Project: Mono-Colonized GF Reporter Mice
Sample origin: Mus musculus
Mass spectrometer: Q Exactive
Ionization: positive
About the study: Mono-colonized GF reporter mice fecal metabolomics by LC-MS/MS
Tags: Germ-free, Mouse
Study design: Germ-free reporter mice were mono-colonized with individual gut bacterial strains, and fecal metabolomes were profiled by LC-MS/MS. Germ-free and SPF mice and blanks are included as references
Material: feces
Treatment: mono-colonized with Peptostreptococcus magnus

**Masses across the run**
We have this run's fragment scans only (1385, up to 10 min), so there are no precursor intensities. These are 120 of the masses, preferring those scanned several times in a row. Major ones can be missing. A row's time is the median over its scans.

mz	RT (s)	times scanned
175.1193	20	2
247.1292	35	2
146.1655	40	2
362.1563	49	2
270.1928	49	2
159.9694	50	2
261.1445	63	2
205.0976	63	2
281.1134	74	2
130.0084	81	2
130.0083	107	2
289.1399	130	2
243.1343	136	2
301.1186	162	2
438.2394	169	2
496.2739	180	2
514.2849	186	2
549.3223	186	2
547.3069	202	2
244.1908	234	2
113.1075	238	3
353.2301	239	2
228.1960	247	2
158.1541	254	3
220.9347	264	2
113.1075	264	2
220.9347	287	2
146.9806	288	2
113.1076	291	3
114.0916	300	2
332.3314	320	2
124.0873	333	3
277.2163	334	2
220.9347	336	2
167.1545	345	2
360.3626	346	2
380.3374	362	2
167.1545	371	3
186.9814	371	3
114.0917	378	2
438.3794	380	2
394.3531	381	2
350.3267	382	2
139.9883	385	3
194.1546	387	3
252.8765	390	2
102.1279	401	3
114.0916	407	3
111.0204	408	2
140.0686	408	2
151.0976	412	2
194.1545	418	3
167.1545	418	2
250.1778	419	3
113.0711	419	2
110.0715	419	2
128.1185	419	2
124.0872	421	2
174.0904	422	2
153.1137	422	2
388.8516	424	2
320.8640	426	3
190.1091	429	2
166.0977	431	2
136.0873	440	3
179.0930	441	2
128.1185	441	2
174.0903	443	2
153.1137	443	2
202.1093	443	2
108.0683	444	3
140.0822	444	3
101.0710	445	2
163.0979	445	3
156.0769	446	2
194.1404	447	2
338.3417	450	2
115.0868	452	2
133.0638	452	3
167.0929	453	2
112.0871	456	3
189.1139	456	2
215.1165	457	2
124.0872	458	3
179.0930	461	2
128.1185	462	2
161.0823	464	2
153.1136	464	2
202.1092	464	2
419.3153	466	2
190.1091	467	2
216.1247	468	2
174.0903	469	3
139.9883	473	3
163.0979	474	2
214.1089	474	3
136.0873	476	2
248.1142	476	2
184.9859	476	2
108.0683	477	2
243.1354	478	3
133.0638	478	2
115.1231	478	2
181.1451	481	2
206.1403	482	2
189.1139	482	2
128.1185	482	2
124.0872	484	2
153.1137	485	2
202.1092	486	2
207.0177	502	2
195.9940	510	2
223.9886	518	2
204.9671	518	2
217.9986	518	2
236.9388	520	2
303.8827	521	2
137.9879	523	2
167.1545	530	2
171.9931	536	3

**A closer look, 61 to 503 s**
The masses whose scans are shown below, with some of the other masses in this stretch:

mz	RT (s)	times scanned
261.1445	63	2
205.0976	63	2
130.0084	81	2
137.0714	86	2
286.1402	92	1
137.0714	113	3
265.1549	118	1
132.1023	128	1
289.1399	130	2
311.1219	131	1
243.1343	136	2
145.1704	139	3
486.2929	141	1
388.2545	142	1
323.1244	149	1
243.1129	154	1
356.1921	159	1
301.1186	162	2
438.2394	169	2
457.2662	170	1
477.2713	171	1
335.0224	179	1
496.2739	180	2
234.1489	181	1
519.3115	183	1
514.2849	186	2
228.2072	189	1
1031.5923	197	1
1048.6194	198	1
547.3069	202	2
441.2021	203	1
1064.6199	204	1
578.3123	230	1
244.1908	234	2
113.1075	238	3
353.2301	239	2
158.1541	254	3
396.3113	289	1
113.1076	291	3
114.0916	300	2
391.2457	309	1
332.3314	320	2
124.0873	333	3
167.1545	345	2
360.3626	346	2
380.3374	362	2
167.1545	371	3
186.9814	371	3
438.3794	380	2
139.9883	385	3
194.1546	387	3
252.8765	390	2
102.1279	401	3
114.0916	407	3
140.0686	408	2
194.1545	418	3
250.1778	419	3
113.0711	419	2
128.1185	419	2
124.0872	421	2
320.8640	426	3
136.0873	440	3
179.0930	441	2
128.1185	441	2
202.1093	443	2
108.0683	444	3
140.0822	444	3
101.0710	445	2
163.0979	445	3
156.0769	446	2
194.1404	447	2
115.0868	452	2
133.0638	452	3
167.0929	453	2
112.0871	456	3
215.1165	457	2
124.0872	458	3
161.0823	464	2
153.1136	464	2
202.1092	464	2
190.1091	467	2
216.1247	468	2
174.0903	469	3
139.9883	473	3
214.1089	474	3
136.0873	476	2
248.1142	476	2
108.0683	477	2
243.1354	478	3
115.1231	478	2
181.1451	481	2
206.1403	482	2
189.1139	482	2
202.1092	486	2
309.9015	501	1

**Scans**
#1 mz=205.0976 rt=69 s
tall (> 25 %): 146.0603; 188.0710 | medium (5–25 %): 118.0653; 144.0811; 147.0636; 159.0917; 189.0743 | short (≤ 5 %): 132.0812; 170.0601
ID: Level 2: Tryptophan | C11H12N2O2 | [M+H]+ | NC(Cc1c[nH]c2ccccc12)C(=O)O Alternative with the same formula: O=C(O)CNCc1c[nH]c2ccccc12.
Assigned peaks:
  188.0710 = C11H10NO2+ (loss of NH3)
  170.0601 = C11H8NO+ (loss of H2O + NH3)
  159.0917 = C10H11N2+ (loss of CH2O2)
  146.0603 = C9H8NO+ (loss of C2H5NO)
  144.0811 = C10H10N+ (loss of CH3NO2)
  132.0812 = C9H10N+ (loss of C2H3NO2)
  118.0653 = C8H8N+ (loss of C3H5NO2)

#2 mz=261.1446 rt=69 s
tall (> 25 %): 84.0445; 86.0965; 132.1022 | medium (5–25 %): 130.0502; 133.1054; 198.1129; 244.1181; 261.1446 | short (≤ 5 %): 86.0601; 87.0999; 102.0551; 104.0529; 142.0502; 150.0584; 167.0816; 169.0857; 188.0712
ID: gamma-Glutamylleucine, C11H20N2O5, [M+H]+, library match (level 2). SMILES CC(C)CC(N=C(O)CCC(N)C(=O)O)C(=O)O Stereochemistry is not determined. (Carboxylic acids and derivatives).
Assigned peaks:
  261.1446 = C11H21N2O5+ precursor
  244.1181 = C11H18NO5+ (loss of NH3)
  198.1129 = C10H16NO3+ (loss of CH5NO2)
  169.0857 = C9H13O3+ (loss of C2H8N2O2)
  142.0502 = C6H8NO3+
  132.1022 = C6H14NO2+
  130.0502 = C5H8NO3+
  102.0551 = C4H8NO2+
  86.0965 = C5H12N+
  86.0601 = C4H8NO+
  84.0445 = C4H6NO+

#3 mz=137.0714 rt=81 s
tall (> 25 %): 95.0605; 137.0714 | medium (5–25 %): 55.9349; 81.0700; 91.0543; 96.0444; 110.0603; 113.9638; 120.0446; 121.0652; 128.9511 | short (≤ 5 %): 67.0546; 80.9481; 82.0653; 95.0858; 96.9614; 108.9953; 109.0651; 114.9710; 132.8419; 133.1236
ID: Ion formula C7H9N2O+; adduct and structure open.
Assigned peaks:
  137.0714 = C7H9N2O+ precursor
  120.0446 = C7H6NO+ (loss of NH3)
  110.0603 = C6H8NO+ (loss of HCN)
  96.0444 = C5H6NO+ (loss of C2H3N)
  95.0605 = C5H7N2+ (loss of C2H2O)
  82.0653 = C5H8N+ (loss of C2HNO)
  81.0700 = C6H9+ (loss of CN2O)
  67.0546 = C5H7+ (loss of C2H2N2O)

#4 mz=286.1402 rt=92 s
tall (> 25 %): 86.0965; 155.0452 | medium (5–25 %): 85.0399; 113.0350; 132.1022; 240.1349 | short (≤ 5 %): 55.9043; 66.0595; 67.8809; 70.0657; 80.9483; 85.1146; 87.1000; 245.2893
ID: Ion C12H20N3O5+, likely [M+H]+ of C12H19N3O5; structure open.
Possible structures for C12H19N3O5 [M+H]+ (probability):
  CC(C)CC(NC(=O)CCC1NC(=O)NC1=O)C(=O)O: 26%
  not listed: 74%
Assigned peaks:
  240.1349 = C11H18N3O3+ (loss of CH2O2)
  155.0452 = C6H7N2O3+
  132.1022 = C6H14NO2+
  113.0350 = C4H5N2O2+
  86.0965 = C5H12N+
  85.0399 = C3H5N2O+
  70.0657 = C4H8N+

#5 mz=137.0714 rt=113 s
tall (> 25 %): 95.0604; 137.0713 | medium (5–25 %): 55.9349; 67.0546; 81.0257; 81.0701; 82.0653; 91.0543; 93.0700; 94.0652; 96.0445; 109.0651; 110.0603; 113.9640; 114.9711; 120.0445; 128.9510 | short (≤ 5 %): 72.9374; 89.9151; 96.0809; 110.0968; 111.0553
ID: Ion formula C7H9N2O+; adduct and structure open.
Assigned peaks:
  137.0713 = C7H9N2O+ precursor
  120.0445 = C7H6NO+ (loss of NH3)
  111.0553 = C5H7N2O+ (loss of C2H2)
  110.0603 = C6H8NO+ (loss of HCN)
  96.0445 = C5H6NO+ (loss of C2H3N)
  95.0604 = C5H7N2+ (loss of C2H2O)
  94.0652 = C6H8N+ (loss of HNCO)
  82.0653 = C5H8N+ (loss of C2HNO)
  81.0701 = C6H9+ (loss of CN2O)
  67.0546 = C5H7+ (loss of C2H2N2O)

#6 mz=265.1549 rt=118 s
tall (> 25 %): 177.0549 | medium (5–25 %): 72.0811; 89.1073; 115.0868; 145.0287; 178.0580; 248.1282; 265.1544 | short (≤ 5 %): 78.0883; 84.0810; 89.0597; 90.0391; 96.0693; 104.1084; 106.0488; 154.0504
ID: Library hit: Feruloylputrescine; C14H20N2O3; [M+H]+; COc1cc(C=CC(=O)NCCCCN)ccc1O.
Assigned peaks:
  265.1544 = C14H21N2O3+ precursor
  248.1282 = C14H18NO3+ (loss of NH3)
  177.0549 = C10H9O3+ feruloyl acylium
  145.0287 = C9H5O2+
  115.0868 = C5H11N2O+ (*C(=O)NCCCCN)
  89.1073 = C4H13N2+ (*NCCCCN)
  72.0811 = C4H10N+ (*CCCCN)

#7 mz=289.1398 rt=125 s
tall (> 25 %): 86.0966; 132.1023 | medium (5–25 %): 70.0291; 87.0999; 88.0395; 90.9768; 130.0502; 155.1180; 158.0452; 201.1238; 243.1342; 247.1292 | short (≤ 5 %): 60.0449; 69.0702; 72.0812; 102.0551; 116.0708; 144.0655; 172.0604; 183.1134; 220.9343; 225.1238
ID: Ion C12H21N2O6+, likely [M+H]+ of C12H20N2O6; structure open. Class: Carboxylic acids and derivatives.
Assigned peaks:
  247.1292 = C10H19N2O5+ (loss of C2H2O)
  243.1342 = C11H19N2O4+ (loss of CH2O2)
  201.1238 = C9H17N2O3+ (loss of C3H4O3)
  158.0452 = C6H8NO4+
  155.1180 = C8H15N2O+
  132.1023 = C6H14NO2+
  130.0502 = C5H8NO3+
  88.0395 = C3H6NO2+
  86.0966 = C5H12N+
  72.0812 = C4H10N+
  70.0291 = C3H4NO+

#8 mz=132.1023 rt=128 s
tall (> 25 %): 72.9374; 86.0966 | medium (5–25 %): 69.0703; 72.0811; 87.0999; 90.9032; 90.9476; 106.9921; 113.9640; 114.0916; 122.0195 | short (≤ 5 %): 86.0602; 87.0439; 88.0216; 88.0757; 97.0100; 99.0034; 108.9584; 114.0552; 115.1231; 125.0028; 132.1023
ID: Ion C6H14NO2+, likely [M+H]+ of C6H13NO2; structure open. Class: Carboxylic acids and derivatives.
Possible structures for C6H13NO2 [M+H]+ (probability):
  Leucine, CC(C)CC(N)C(=O)O: 29%
  Isoleucine, CCC(C)C(N)C(=O)O: 12%
  Norleucine, CCCCC(N)C(=O)O: 5%
  not listed: 54%
Assigned peaks:
  132.1023 = C6H14NO2+ precursor
  114.0916 = C6H12NO+ (loss of H2O)
  88.0757 = C4H10NO+ (loss of C2H4O)
  86.0966 = C5H12N+ (loss of CH2O2)
  72.0811 = C4H10N+ (loss of C2H4O2)
  69.0703 = C5H9+ (loss of CH5NO2)

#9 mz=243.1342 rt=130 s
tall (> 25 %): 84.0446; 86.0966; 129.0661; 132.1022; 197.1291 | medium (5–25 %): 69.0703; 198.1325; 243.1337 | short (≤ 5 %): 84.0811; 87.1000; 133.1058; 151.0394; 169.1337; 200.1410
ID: Ion C11H19N2O4+, likely [M+H]+ of C11H18N2O4; structure open. Class: Carboxylic acids and derivatives.
Possible structures for C11H18N2O4 [M+H]+ (probability):
  3-(5-butan-2-yl-3,6-dioxopiperazin-2-yl)propanoic acid, CCC(C)C1NC(=O)C(CCC(=O)O)NC1=O: 7%
  PyroglutamylIsoleucine, CCC(C)C(NC(=O)C1CCC(=O)N1)C(=O)O: 6%
  Pyroglutamylleucine, CC(C)CC(NC(=O)C1CCC(=O)N1)C(=O)O: 5%
  not listed: 82%
Assigned peaks:
  243.1337 = C11H19N2O4+ precursor
  197.1291 = C10H17N2O2+ (loss of CH2O2)
  169.1337 = C9H17N2O+ (loss of C2H2O3)
  151.0394 = C8H7O3+
  132.1022 = C6H14NO2+
  129.0661 = C5H9N2O2+
  86.0966 = C5H12N+
  84.0446 = C4H6NO+
  69.0703 = C5H9+

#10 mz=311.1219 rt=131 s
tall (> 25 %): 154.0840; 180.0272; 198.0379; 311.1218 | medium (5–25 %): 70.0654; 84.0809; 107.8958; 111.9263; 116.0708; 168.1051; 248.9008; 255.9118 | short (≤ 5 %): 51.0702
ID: Comes out with scan 7, and together they fit one molecule, C12H20N2O6, as [M+H]+ there and [M+Na]+ here. So this ion is probably C12H20N2NaO6+.
Assigned peaks:
  311.1218 = C12H20N2NaO6+ precursor
  198.0379 = C6H9NNaO5+
  180.0272 = C6H7NNaO4+
  154.0840 = C6H13NNaO2+
  116.0708 = C5H10NO2+
  84.0809 = C5H10N+
  70.0654 = C4H8N+

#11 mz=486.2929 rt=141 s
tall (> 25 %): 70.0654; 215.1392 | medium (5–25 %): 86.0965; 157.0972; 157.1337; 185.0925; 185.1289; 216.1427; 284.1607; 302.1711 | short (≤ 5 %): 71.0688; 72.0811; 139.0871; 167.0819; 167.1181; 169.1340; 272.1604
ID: Ion C22H40N5O7+, likely [M+H]+ of C22H39N5O7; structure open.
Possible structures for C22H39N5O7 [M+H]+ (probability):
  CC(C)CC(NC(=O)C(C)N)C(=O)NC(CO)C(=O)N1CCCC1C(=O)NC(C(=O)O)C(C)C (in silico): 6%
  CC(C)CC(N)C(=O)NC(C)C(=O)NC(CO)C(=O)N1CCCC1C(=O)NC(C(=O)O)C(C)C (in silico): 6%
  not listed: 88%
Assigned peaks:
  302.1711 = C13H24N3O5+
  284.1607 = C13H22N3O4+
  215.1392 = C10H19N2O3+
  185.1289 = C9H17N2O2+
  185.0925 = C8H13N2O3+
  157.1337 = C8H17N2O+
  157.0972 = C7H13N2O2+
  86.0965 = C5H12N+
  72.0811 = C4H10N+
  70.0654 = C4H8N+

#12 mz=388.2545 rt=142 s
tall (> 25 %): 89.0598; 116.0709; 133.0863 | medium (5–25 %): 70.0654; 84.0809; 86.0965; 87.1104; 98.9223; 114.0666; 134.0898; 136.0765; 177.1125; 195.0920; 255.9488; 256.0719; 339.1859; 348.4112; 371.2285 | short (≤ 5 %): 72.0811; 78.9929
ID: Ion formula C16H38NO9+; adduct and structure open.
Assigned peaks:
  371.2285 = C16H35O9+ (loss of NH3)
  177.1125 = C8H17O4+
  133.0863 = C6H13O3+
  89.0598 = C4H9O2+

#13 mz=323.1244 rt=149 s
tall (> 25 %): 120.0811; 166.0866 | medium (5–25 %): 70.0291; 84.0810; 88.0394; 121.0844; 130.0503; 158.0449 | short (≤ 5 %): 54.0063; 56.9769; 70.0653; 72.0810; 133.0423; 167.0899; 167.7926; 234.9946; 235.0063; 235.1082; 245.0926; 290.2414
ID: Ion C15H19N2O6+, likely [M+H]+ of C15H18N2O6; structure open. Class: Carboxylic acids and derivatives.
Possible structures for C15H18N2O6 [M+H]+ (probability):
  CC(=O)NC(CC(=O)O)C(=O)NC(Cc1ccccc1)C(=O)O (in silico): 21%
  not listed: 79%
Assigned peaks:
  166.0866 = C9H12NO2+
  158.0449 = C6H8NO4+
  130.0503 = C5H8NO3+
  120.0811 = C8H10N+
  88.0394 = C3H6NO2+
  84.0810 = C5H10N+
  70.0291 = C3H4NO+

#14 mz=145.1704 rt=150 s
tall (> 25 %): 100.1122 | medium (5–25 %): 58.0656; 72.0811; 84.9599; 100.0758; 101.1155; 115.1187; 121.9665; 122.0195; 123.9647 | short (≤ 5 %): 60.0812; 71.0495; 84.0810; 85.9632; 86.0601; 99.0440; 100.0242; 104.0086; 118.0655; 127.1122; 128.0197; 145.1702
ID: Ion C8H21N2+, likely [M+H]+ of C8H20N2; structure open. Class: Organonitrogen compounds.
Possible structures for C8H20N2 [M+H]+ (probability):
  N,N'-diethylbutane-1,4-diamine, CCNCCCCNCC: 22%
  not listed: 78%
Assigned peaks:
  145.1702 = C8H21N2+ precursor
  100.1122 = C6H14N+ (loss of C2H7N)
  72.0811 = C4H10N+ (loss of C4H11N)
  58.0656 = C3H8N+ (loss of C5H13N)

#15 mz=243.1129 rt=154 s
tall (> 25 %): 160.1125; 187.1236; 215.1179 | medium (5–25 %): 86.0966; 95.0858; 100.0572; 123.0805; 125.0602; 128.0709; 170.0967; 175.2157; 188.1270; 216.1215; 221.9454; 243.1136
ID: Ion formula C14H15N2O2+; adduct and structure open.
Assigned peaks:
  243.1136 = C14H15N2O2+ precursor
  215.1179 = C13H15N2O+ (loss of CO)
  187.1236 = C12H15N2+ (loss of C2O2)
  170.0967 = C12H12N+ (loss of C2H3NO2)
  160.1125 = C11H14N+ (loss of C3HNO2)
  128.0709 = C6H10NO2+
  125.0602 = C7H9O2+
  123.0805 = C8H11O+
  95.0858 = C7H11+

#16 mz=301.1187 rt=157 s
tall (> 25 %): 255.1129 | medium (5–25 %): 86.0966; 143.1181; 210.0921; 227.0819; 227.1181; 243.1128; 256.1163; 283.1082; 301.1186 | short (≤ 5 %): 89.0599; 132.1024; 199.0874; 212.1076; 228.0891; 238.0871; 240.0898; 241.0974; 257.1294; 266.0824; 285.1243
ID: Ion C16H17N2O4+, likely [M+H]+ of C16H16N2O4; structure open.
Assigned peaks:
  301.1186 = C16H17N2O4+ precursor
  283.1082 = C16H15N2O3+ (loss of H2O)
  255.1129 = C15H15N2O2+ (loss of CH2O2)
  243.1128 = C14H15N2O2+ (loss of C2H2O2)
  227.1181 = C14H15N2O+ (loss of C2H2O3)
  227.0819 = C13H11N2O2+ (loss of C3H6O2)
  210.0921 = C14H12NO+ (loss of C2H5NO3)

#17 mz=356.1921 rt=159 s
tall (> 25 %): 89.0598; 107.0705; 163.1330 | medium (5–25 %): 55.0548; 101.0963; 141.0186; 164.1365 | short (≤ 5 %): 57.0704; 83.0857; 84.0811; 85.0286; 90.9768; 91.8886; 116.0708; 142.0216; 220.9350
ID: Ion C14H30NO9+, likely [M+NH4]+ of C14H26O9; structure open. Class: Organooxygen compounds.
Possible structures for C14H26O9 [M+NH4]+ (probability):
  CCCCOCCOCCOC1OC(C(=O)O)C(O)C(O)C1O (in silico): 22%
  not listed: 78%
Assigned peaks:
  163.1330 = C8H19O3+
  141.0186 = C6H5O4+
  107.0705 = C4H11O3+
  101.0963 = C6H13O+
  89.0598 = C4H9O2+
  55.0548 = C4H7+

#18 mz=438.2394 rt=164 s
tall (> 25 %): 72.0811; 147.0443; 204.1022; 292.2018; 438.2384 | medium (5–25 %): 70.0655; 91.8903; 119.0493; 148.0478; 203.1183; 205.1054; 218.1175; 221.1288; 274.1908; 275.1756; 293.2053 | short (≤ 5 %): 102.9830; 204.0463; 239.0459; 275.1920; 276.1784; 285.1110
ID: Tentative: Dicoumaroyl Spermidine (C25H31N3O4, [M+H]+), O=C(C=Cc1ccc(O)cc1)NCCCCNCCCNC(=O)C=Cc1ccc(O)cc1, or a close isomer.
Assigned peaks:
  438.2384 = C25H32N3O4+ precursor
  292.2018 = C16H26N3O2+
  275.1756 = C16H23N2O2+
  274.1908 = C16H24N3O+
  221.1288 = C12H17N2O2+
  204.1022 = C12H14NO2+
  203.1183 = C12H15N2O+
  147.0443 = C9H7O2+
  119.0493 = C8H7O+
  72.0811 = C4H10N+

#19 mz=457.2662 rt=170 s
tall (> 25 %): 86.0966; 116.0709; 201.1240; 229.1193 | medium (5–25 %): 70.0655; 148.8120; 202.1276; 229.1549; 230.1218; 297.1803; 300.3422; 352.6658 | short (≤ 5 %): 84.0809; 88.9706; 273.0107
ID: Ion C21H37N4O7+, likely [M+H]+ of C21H36N4O7; structure open.
Assigned peaks:
  297.1803 = C15H25N2O4+
  229.1549 = C11H21N2O3+
  229.1193 = C10H17N2O4+
  201.1240 = C9H17N2O3+
  116.0709 = C5H10NO2+
  86.0966 = C5H12N+
  84.0809 = C5H10N+
  70.0655 = C4H8N+

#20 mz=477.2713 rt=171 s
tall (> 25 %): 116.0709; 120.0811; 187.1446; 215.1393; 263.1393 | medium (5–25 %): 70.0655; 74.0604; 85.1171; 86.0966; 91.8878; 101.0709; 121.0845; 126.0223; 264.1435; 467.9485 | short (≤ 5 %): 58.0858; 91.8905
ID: Ion C24H37N4O6+, likely [M+H]+ of C24H36N4O6; structure open. Class: Polypeptides.
Possible structures for C24H36N4O6 [M+H]+ (probability):
  CCC(C)C(NC(=O)C(N)C(C)O)C(=O)NC(Cc1ccccc1)C(=O)N1CCCC1C(=O)O (in silico): 19%
  CC(C)CC(NC(=O)C(N)C(C)O)C(=O)NC(Cc1ccccc1)C(=O)N1CCCC1C(=O)O (in silico): 3%
  not listed: 78%
Assigned peaks:
  263.1393 = C14H19N2O3+
  215.1393 = C10H19N2O3+
  187.1446 = C9H19N2O2+
  120.0811 = C8H10N+
  116.0709 = C5H10NO2+
  101.0709 = C4H9N2O+
  86.0966 = C5H12N+
  74.0604 = C3H8NO+
  70.0655 = C4H8N+

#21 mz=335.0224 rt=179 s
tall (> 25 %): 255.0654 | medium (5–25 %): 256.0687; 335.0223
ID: Ion C15H11O7S+, likely [M+H]+ of C15H10O7S; structure open.
Possible structures for C15H10O7S [M+H]+ (probability):
  Daidzein 4'-sulfate, O=c1c(-c2ccc(OS(=O)(=O)O)cc2)coc2cc(O)ccc12: 19%
  [3-(4-hydroxyphenyl)-4-oxochromen-7-yl] hydrogen sulfate, O=c1c(-c2ccc(O)cc2)coc2cc(OS(=O)(=O)O)ccc12: 6%
  not listed: 75%
Assigned peaks:
  335.0223 = C15H11O7S+ precursor
  255.0654 = C15H11O4+ (loss of SO3)

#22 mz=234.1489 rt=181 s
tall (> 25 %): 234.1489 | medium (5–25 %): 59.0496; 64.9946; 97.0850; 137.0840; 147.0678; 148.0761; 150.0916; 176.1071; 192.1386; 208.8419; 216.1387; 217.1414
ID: Ion formula C14H20NO2+; adduct and structure open.
Assigned peaks:
  234.1489 = C14H20NO2+ precursor
  216.1387 = C14H18NO+ (loss of H2O)
  192.1386 = C12H18NO+ (loss of C2H2O)
  176.1071 = C11H14NO+ (loss of C3H6O)
  150.0916 = C9H12NO+ (loss of C5H8O)
  148.0761 = C9H10NO+ (loss of C5H10O)
  147.0678 = C9H9NO+•
  137.0840 = C8H11NO+•
  59.0496 = C3H7O+

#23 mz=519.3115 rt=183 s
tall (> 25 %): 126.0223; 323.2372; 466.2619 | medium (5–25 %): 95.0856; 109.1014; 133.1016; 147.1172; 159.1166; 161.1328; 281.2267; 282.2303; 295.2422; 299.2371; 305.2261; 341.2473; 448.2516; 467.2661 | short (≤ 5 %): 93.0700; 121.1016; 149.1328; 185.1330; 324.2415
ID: Ion C25H47N2O7S+, likely [M+NH4]+ of C25H43NO7S; structure open. Class: Steroids and steroid derivatives.
Possible structures for C25H43NO7S [M+NH4]+ (probability):
  CC(CC(=O)NCCS(=O)(=O)O)C1CCC2C3C(O)CC4CC(O)CCC4(C)C3CC(O)C12C: 16%
  CC(CC(=O)NCCS(=O)(=O)O)C1CCC2C3C(O)C(O)C4CC(O)CCC4(C)C3CCC12C (in silico): 12%
  CC12CCC(O)CC1CC(O)C1C2CC(O)C2(C)C(CCCC(=O)NCCS(=O)(=O)O)CCC12: 4%
  not listed: 68%
Assigned peaks:
  466.2619 = C25H40NO5S+ (loss of 2 H2O + NH3)
  448.2516 = C25H38NO4S+
  341.2473 = C23H33O2+
  295.2422 = C22H31+
  281.2267 = C21H29+
  185.1330 = C14H17+
  161.1328 = C12H17+
  159.1166 = C12H15+
  149.1328 = C11H17+
  147.1172 = C11H15+
  133.1016 = C10H13+
  126.0223 = C2H8NO3S+
  121.1016 = C9H13+
  109.1014 = C8H13+
  95.0856 = C7H11+
  93.0700 = C7H9+

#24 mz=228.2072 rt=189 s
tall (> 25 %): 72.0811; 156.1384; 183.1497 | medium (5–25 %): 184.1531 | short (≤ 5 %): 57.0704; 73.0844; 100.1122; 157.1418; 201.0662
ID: Ion formula C12H26N3O+; adduct and structure open.
Assigned peaks:
  183.1497 = C10H19N2O+ (loss of C2H7N)
  156.1384 = C9H18NO+ (loss of C3H8N2)
  72.0811 = C4H10N+

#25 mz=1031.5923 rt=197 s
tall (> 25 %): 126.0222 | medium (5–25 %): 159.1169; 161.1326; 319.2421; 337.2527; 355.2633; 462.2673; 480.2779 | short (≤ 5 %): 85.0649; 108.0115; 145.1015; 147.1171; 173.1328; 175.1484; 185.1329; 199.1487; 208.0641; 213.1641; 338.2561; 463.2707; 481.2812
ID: Ion formula C52H91N2O14S2+; adduct and structure open. Class: Steroids and steroid derivatives.
Assigned peaks:
  462.2673 = C26H40NO4S+
  355.2633 = C24H35O2+
  208.0641 = C7H14NO4S+
  161.1326 = C12H17+
  159.1169 = C12H15+
  126.0222 = C2H8NO3S+

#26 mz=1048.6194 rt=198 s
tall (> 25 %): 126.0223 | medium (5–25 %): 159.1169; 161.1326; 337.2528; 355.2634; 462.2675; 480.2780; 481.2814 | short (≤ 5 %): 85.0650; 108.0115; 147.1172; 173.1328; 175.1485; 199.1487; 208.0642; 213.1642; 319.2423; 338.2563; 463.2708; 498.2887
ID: [2M+NH4]+ of C26H45NO7S; a weak lead is taurohyocholic acid, CC(CCC(=O)NCCS(=O)(=O)O)C1CCC2C3C(O)C(O)C4CC(O)CCC4(C)C3CCC12C or something close to it. Class: Steroids and steroid derivatives. This ion alone may not settle the call.
Assigned peaks:
  355.2634 = C24H35O2+
  161.1326 = C12H17+
  159.1169 = C12H15+
  126.0223 = C2H8NO3S+

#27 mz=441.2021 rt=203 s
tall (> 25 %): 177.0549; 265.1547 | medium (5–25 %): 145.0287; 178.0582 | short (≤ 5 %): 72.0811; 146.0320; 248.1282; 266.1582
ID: [M+H]+, C24H28N2O6, COc1cc(C=CC(=O)NCCCCNC(=O)C=Cc2ccc(O)c(OC)c2)ccc1O, Diferuloyl putrescine [level 2].
Assigned peaks:
  265.1547 = C14H21N2O3+ (*NCCCCNC(=O)C=Cc1ccc(O)c(OC)c1)
  248.1282 = C14H18NO3+ (*CCCCNC(=O)C=Cc1ccc(O)c(OC)c1)
  177.0549 = C10H9O3+ feruloyl acylium
  145.0287 = C9H5O2+

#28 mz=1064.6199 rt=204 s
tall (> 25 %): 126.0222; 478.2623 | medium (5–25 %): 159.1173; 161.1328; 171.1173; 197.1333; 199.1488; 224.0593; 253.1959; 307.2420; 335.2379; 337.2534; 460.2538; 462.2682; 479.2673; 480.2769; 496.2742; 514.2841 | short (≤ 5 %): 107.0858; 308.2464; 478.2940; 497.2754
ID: By mass alone: 171.1173 C13H15+, 161.1328 C12H17+, 159.1173 C12H15+.

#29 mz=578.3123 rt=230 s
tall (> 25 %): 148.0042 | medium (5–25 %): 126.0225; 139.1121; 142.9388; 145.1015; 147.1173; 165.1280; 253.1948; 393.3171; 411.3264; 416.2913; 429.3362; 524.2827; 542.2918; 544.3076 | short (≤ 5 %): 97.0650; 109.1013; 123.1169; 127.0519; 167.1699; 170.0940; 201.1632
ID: Ion formula probably C29H49NNaO7S+.
Assigned peaks:
  253.1948 = C19H25+
  201.1632 = C15H21+
  170.0940 = C10H13NNa+
  165.1280 = C11H17O+
  148.0042 = C2H7NNaO3S+
  147.1173 = C11H15+
  145.1015 = C11H13+
  139.1121 = C9H15O+
  126.0225 = C2H8NO3S+
  123.1169 = C9H15+
  109.1013 = C8H13+
  97.0650 = C6H9O+

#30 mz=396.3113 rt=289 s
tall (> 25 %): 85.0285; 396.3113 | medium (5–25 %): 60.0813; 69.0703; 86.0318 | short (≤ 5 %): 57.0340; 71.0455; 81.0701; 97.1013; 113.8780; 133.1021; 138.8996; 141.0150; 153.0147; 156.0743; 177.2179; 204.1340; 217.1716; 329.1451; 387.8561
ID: Ion formula C23H42NO4+; adduct and structure open. Class: Fatty Acyls. This scan alone may not settle the call.
Assigned peaks:
  396.3113 = C23H42NO4+ precursor
  97.1013 = C7H13+
  85.0285 = C4H5O2+
  81.0701 = C6H9+
  69.0703 = C5H9+
  60.0813 = C3H10N+

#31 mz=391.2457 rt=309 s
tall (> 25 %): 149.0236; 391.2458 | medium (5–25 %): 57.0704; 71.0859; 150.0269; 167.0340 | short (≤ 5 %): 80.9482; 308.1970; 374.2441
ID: Ion formula probably C21H36NaO5+. This ion alone may not settle the call.
Assigned peaks:
  391.2458 = C21H36NaO5+ precursor
  167.0340 = C8H7O4+
  149.0236 = C8H5O3+
  71.0859 = C5H11+
  57.0704 = C4H9+

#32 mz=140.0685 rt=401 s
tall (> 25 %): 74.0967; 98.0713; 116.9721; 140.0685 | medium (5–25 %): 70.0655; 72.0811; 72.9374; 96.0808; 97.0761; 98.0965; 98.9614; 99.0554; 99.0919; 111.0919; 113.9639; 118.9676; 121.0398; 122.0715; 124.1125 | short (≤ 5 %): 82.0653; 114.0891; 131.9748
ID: By mass alone: 99.0554 C4H7N2O+, 98.0713 C4H8N3+, 72.0811 C4H10N+, 70.0655 C4H8N+.

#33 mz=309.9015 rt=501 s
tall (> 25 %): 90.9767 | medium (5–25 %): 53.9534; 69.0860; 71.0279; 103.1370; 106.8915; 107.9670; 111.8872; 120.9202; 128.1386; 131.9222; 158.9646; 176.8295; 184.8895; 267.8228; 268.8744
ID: Reads as inorganic or metal-containing ion.

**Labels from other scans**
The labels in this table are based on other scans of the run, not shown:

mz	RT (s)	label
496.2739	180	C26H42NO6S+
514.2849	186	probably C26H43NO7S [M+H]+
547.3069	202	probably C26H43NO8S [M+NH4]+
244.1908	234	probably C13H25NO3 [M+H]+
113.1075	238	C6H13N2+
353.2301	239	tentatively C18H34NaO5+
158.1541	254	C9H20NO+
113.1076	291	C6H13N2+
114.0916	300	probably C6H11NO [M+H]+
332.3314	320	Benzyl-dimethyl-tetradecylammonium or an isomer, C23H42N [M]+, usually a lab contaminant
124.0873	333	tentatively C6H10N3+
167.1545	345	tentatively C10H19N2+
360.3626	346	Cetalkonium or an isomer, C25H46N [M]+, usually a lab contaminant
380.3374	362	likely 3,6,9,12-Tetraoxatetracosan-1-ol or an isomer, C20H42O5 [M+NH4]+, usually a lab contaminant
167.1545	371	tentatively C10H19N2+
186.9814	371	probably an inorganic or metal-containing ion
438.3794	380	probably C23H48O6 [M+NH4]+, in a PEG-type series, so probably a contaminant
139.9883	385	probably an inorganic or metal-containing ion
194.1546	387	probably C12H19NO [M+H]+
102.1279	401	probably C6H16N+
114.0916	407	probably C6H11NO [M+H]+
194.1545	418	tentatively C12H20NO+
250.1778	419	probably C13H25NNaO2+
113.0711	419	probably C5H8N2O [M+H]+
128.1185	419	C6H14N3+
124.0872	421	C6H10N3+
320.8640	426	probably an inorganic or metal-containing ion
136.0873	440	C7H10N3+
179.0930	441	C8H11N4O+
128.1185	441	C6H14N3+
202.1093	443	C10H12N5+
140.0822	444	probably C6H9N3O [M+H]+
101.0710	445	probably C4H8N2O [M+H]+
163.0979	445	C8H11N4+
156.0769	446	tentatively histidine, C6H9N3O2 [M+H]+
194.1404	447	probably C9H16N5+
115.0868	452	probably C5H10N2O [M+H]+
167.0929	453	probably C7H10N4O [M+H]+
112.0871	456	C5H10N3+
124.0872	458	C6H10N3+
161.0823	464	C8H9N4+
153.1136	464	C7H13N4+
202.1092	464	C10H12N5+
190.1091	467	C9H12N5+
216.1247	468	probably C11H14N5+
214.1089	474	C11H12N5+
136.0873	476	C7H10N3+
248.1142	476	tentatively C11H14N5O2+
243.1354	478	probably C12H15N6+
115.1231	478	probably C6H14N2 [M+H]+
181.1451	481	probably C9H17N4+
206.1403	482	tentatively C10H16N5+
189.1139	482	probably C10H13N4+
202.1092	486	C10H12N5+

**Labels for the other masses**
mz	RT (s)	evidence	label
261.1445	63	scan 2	putatively gamma-Glutamylleucine or an isomer, C11H20N2O5 [M+H]+
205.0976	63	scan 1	putatively Tryptophan or an isomer, C11H12N2O2 [M+H]+
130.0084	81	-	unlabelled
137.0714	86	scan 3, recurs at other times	C7H9N2O+ (perhaps background, or a peak's tail)
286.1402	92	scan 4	probably C12H19N3O5 [M+H]+
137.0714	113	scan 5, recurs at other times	C7H9N2O+ (perhaps background, or a peak's tail)
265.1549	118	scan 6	putatively Feruloylputrescine, C14H20N2O3 [M+H]+
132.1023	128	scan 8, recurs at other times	probably C6H13NO2 [M+H]+ (perhaps background, or a peak's tail)
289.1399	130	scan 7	probably C12H20N2O6 [M+H]+
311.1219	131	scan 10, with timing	probably [M+Na]+ of the molecule that gives 289.1399 (C12H20N2O6)
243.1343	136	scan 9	probably C11H18N2O4 [M+H]+
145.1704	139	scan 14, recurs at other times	probably C8H20N2 [M+H]+ (perhaps background, or a peak's tail)
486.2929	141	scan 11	probably C22H39N5O7 [M+H]+
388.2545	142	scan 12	C16H38NO9+
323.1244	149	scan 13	probably C15H18N2O6 [M+H]+
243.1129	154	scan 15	C14H15N2O2+
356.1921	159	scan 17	probably C14H26O9 [M+NH4]+
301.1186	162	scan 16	probably C16H16N2O4 [M+H]+
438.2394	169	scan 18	tentatively Dicoumaroyl Spermidine or an isomer, C25H31N3O4 [M+H]+
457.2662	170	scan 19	probably C21H36N4O7 [M+H]+
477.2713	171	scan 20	probably C24H36N4O6 [M+H]+
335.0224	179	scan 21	probably C15H10O7S [M+H]+
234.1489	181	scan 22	C14H20NO2+
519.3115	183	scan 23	probably C25H43NO7S [M+NH4]+
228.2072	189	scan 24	C12H26N3O+
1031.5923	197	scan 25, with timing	probably [2M+H]+ of the molecule that gives 1048.6194 (tentatively taurohyocholic acid or an isomer)
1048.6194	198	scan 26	tentatively taurohyocholic acid or an isomer, C26H45NO7S [2M+NH4]+
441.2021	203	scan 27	putatively Diferuloyl putrescine, C24H28N2O6 [M+H]+
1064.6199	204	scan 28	unlabelled
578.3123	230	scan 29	tentatively C29H49NNaO7S+
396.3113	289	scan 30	probably C23H42NO4+
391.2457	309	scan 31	tentatively C21H36NaO5+
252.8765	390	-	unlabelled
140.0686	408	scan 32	unlabelled
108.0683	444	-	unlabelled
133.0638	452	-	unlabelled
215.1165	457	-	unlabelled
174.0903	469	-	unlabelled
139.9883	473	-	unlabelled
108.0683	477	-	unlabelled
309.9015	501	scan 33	probably an inorganic or metal-containing ion

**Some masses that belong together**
- At 130 s, 2 masses probably come from one molecule, C12H20N2O6: 289.1399 [M+H]+ and 311.1219 [M+Na]+.
- At 198 s, 2 masses probably come from one molecule, tentatively taurohyocholic acid or an isomer (C26H45NO7S): 1048.6194 [2M+NH4]+ and 1031.5923 [2M+H]+.